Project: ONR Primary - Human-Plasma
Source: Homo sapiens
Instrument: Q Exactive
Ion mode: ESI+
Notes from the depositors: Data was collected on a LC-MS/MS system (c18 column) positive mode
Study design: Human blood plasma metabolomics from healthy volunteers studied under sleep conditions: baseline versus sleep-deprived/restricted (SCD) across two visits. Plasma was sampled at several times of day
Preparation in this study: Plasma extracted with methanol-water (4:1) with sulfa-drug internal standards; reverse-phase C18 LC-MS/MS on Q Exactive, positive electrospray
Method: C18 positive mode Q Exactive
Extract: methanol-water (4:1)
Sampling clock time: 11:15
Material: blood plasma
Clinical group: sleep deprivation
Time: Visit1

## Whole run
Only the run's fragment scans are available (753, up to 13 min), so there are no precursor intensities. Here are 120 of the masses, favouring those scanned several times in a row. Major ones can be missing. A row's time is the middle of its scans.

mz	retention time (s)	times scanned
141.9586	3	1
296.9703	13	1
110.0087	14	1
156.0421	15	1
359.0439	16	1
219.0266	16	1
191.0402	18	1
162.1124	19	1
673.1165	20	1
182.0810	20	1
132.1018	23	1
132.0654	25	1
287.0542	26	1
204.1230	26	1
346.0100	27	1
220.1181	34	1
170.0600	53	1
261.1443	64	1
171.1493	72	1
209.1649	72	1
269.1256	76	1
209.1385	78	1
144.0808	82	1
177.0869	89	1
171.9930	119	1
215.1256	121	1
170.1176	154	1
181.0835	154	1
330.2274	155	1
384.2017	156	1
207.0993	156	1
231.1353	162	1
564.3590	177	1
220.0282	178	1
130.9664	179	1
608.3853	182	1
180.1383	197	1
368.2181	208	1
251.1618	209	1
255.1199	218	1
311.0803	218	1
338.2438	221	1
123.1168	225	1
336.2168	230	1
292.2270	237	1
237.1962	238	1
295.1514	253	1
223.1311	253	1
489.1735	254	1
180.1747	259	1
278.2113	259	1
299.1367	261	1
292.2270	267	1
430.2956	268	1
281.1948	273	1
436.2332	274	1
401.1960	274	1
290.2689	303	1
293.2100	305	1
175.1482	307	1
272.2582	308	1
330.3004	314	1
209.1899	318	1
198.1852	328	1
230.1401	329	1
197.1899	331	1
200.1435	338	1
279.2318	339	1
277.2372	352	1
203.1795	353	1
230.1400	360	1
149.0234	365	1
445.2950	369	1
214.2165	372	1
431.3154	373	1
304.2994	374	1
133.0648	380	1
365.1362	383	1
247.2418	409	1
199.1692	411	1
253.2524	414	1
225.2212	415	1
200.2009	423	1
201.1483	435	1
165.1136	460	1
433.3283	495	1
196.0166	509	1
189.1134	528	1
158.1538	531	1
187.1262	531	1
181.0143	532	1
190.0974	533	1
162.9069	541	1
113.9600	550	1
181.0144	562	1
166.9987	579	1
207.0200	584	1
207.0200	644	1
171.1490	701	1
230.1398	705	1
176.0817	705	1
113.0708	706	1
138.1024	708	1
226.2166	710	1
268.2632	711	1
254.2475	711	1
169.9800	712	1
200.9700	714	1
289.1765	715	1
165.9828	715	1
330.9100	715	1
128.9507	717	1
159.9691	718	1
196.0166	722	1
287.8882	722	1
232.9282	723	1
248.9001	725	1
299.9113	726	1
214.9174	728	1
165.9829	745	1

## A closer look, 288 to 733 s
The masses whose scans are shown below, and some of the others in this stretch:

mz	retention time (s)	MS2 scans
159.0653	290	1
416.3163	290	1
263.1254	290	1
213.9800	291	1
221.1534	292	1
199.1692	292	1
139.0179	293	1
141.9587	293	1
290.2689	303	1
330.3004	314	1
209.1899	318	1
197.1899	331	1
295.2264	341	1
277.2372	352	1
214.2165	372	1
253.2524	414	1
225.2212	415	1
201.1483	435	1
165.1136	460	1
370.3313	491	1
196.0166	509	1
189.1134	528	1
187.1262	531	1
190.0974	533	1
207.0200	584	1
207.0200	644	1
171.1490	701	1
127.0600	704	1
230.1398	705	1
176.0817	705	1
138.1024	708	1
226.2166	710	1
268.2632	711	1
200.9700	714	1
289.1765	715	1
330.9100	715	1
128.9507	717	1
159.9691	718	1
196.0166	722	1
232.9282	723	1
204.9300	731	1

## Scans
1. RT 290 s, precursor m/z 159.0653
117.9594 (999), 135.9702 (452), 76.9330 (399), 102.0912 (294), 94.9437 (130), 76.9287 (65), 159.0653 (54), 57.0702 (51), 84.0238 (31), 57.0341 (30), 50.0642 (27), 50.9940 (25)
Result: Reads as inorganic or metal-containing ion. Confidence 0.80.

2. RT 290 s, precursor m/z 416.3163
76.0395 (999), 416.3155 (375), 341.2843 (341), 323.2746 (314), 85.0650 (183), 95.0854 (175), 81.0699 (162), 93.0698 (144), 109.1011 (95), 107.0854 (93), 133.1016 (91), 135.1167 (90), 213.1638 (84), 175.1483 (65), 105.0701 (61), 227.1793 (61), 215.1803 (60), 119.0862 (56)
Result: Likely Glycolithocholic acid, CC(CCC(=O)NCC(=O)O)C1CCC2C3CCC4CC(O)CCC4(C)C3CCC12C (C26H43NO4, [M+H-H2O]+). Confidence 0.81.
Fragment ions: m/z 76.0395 C2H6NO2+; m/z 81.0699 C6H9+; m/z 85.0650 C5H9O+; m/z 93.0698 C7H9+; m/z 95.0854 C7H11+; m/z 105.0701 C8H9+; m/z 107.0854 C8H11+; m/z 109.1011 C8H13+; m/z 119.0862 C9H11+; m/z 133.1016 C10H13+; m/z 135.1167 C10H15+; m/z 175.1483 C13H19+; m/z 213.1638 C16H21+; m/z 215.1803 C16H23+; m/z 227.1793 C17H23+; m/z 341.2843 C24H37O+ (loss of C2H5NO2); m/z 416.3155 precursor
Ranked candidates for C26H43NO4 [M+H-H2O]+: Glycolithocholic acid, CC(CCC(=O)NCC(=O)O)C1CCC2C3CCC4CC(O)CCC4(C)C3CCC12C 81%; other 19%

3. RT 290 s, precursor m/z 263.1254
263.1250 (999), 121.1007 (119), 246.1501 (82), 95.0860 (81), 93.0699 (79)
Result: Tentatively diethyldiallylmalonate, C=CCC(CC=C)(C(=O)OCC)C(=O)OCC (C13H20O4, [M+Na]+). Confidence 0.58.
Fragment ions: m/z 93.0699 C7H9+; m/z 95.0860 C7H11+; m/z 121.1007 C9H13+; m/z 263.1250 precursor
Ranked candidates for C13H20O4 [M+Na]+: diethyldiallylmalonate, C=CCC(CC=C)(C(=O)OCC)C(=O)OCC 58%; other 42%

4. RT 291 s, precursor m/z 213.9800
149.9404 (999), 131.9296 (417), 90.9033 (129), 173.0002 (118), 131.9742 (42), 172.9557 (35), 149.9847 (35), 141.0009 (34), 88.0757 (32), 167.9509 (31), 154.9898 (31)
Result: Reads as inorganic or metal-containing ion. Confidence 0.80.

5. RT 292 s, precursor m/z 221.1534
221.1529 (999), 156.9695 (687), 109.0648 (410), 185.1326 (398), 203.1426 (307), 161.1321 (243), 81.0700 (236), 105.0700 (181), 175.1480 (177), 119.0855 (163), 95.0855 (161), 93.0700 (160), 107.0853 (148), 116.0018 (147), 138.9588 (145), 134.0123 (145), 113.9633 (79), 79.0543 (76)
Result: The ion is C14H21O2+. Confidence 0.99.
Fragment ions: m/z 79.0543 C6H7+; m/z 81.0700 C6H9+; m/z 93.0700 C7H9+; m/z 95.0855 C7H11+; m/z 105.0700 C8H9+; m/z 107.0853 C8H11+; m/z 109.0648 C7H9O+; m/z 119.0855 C9H11+; m/z 161.1321 C12H17+ (loss of C2H4O2); m/z 175.1480 C13H19+ (loss of CH2O2); m/z 185.1326 C14H17+ (loss of 2 H2O); m/z 203.1426 C14H19O+ (loss of H2O); m/z 221.1529 precursor
Ranked candidates for C14H20O2 [M+H]+: CC1=CC2OC3CCC(C)(C2CC1)C31CO1 6%; O=C1C2CC3CCCCC3(O2)C12CCCC2 3%; tricyclo[6.6.0.01,5]tetradecane-6,14-dione, O=C1CC2CCCCCC(=O)C23CCCC13 3%; other 88%

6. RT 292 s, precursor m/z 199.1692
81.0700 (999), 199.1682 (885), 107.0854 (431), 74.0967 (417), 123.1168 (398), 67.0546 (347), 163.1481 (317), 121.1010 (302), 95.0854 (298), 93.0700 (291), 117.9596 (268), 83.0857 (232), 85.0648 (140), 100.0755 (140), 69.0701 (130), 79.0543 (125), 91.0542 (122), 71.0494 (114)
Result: Ion C12H23O2+, likely [M+H]+ of C12H22O2; structure open. Confidence 0.88.
Fragment ions: m/z 67.0546 C5H7+; m/z 69.0701 C5H9+; m/z 71.0494 C4H7O+; m/z 79.0543 C6H7+; m/z 81.0700 C6H9+; m/z 83.0857 C6H11+; m/z 85.0648 C5H9O+; m/z 91.0542 C7H7+; m/z 93.0700 C7H9+; m/z 95.0854 C7H11+; m/z 107.0854 C8H11+; m/z 121.1010 C9H13+; m/z 123.1168 C9H15+ (loss of C3H8O2); m/z 163.1481 C12H19+ (loss of 2 H2O); m/z 199.1682 precursor

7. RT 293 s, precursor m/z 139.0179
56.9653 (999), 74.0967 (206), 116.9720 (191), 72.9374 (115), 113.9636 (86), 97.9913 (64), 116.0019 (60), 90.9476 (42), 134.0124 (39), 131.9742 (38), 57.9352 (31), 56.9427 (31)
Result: Reads as inorganic or metal-containing ion. Confidence 0.80.

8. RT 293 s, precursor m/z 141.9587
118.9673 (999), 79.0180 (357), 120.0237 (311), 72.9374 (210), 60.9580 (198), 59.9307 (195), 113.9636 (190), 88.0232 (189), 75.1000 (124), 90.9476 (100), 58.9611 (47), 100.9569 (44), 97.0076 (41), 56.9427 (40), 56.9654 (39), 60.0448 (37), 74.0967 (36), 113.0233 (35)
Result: Reads as inorganic or metal-containing ion. Confidence 0.80.

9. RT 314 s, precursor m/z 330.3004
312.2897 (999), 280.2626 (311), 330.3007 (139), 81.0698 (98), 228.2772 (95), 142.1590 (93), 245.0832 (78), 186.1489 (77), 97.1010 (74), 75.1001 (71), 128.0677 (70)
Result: Ion C19H40NO3+, likely [M+H]+ of C19H39NO3; structure open. Confidence 0.83.
Fragment ions: m/z 81.0698 C6H9+; m/z 97.1010 C7H13+; m/z 142.1590 C9H20N+; m/z 186.1489 C10H20NO2+; m/z 280.2626 C18H34NO+; m/z 312.2897 C19H38NO2+ (loss of H2O); m/z 330.3007 precursor
Ranked candidates for C19H39NO3 [M+H]+: CCCCCCCCC(N)C(O)CCCCCCCC(=O)OC (in silico) 6%; methyl 9-amino-10-hydroxyoctadecanoate, CCCCCCCCC(O)C(N)CCCCCCCC(=O)OC 6%; other 88%

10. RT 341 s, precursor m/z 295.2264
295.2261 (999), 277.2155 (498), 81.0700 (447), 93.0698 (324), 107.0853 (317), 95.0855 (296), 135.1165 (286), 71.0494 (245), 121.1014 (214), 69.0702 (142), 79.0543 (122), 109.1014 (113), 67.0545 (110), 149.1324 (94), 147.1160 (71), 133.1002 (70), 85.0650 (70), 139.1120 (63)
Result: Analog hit: FA 18:2;O | [M+H-H2O]+ | delta +15.9949 | +O. That gives C18H31O3+. The formula is firmer than the structure.
Fragment ions: m/z 67.0545 C5H7+; m/z 69.0702 C5H9+; m/z 71.0494 C4H7O+; m/z 79.0543 C6H7+; m/z 81.0700 C6H9+; m/z 85.0650 C5H9O+; m/z 93.0698 C7H9+; m/z 95.0855 C7H11+; m/z 107.0853 C8H11+; m/z 109.1014 C8H13+; m/z 121.1014 C9H13+; m/z 133.1002 C10H13+; m/z 135.1165 C10H15+; m/z 139.1120 C9H15O+; m/z 147.1160 C11H15+; m/z 149.1324 C11H17+; m/z 277.2155 C18H29O2+ (loss of H2O); m/z 295.2261 precursor

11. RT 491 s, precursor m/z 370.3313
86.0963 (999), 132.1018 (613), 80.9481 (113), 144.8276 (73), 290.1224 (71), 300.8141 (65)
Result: Ion C22H44NO3+, likely [M+H]+ of C22H43NO3; structure open. Confidence 0.96. Likely class: Carboxylic acids and derivatives.
Fragment ions: m/z 86.0963 C5H12N+; m/z 132.1018 C6H14NO2+
Ranked candidates for C22H43NO3 [M+H]+: Leu-C16:0, CCCCCCCCCCCCCCCC(=O)NC(CC(C)C)C(=O)O 20%; other 80%

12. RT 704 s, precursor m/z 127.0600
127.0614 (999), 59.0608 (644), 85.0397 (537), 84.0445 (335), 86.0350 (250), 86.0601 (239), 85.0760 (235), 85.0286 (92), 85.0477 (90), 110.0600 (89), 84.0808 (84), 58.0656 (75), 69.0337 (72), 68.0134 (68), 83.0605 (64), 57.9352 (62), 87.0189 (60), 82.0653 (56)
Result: The ion is C4H7N4O+. Confidence 0.92.
Fragment ions: m/z 59.0608 C2H7N2+ (loss of C2N2O); m/z 68.0134 C3H2NO+ (loss of CH5N3); m/z 85.0397 C3H5N2O+ (loss of CH2N2); m/z 127.0614 precursor

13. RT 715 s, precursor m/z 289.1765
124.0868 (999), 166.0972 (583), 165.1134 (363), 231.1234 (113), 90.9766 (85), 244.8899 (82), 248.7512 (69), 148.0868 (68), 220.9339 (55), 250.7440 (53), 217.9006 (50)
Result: Ion C14H21N6O+, likely [M+H]+ of C14H20N6O; structure open. Confidence 0.92.
Fragment ions: m/z 124.0868 C6H10N3+; m/z 148.0868 C8H10N3+; m/z 165.1134 C8H13N4+; m/z 166.0972 C8H12N3O+; m/z 231.1234 C12H15N4O+ (loss of C2H6N2)

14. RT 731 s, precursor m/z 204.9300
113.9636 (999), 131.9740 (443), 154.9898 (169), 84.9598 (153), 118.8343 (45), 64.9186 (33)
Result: Reads as inorganic or metal-containing ion. Confidence 0.65.

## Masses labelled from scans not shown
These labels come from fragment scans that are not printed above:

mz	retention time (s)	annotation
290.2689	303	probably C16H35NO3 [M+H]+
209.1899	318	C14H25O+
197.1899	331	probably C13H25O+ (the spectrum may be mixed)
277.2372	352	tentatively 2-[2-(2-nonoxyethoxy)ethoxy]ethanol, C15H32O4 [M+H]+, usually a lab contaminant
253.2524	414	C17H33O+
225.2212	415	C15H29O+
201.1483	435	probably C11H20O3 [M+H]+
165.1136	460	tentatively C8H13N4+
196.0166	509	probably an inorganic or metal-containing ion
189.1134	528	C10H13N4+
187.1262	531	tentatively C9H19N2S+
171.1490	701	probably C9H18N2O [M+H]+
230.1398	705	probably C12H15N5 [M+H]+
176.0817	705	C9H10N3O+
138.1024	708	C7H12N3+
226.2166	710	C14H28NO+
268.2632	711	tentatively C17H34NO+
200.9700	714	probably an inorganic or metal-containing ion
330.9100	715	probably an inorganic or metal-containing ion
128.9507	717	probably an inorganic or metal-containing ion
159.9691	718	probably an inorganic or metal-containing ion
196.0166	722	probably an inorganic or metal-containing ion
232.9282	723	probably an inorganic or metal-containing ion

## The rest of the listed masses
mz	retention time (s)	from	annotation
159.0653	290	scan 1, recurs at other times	probably an inorganic or metal-containing ion (perhaps background, or a peak's tail)
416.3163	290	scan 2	likely Glycolithocholic acid, C26H43NO4 [M+H-H2O]+
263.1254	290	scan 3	tentatively diethyldiallylmalonate, C13H20O4 [M+Na]+
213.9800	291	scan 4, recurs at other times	probably an inorganic or metal-containing ion (perhaps background, or a peak's tail)
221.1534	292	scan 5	C14H21O2+
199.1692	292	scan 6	probably C12H22O2 [M+H]+
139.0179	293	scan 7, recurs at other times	probably an inorganic or metal-containing ion (perhaps background, or a peak's tail)
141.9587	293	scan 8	probably an inorganic or metal-containing ion
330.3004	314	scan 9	probably C19H39NO3 [M+H]+
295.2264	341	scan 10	C18H31O3+
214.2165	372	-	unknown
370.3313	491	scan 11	probably C22H43NO3 [M+H]+
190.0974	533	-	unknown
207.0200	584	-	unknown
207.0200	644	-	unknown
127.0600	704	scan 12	C4H7N4O+
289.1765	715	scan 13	probably C14H20N6O [M+H]+
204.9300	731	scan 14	probably an inorganic or metal-containing ion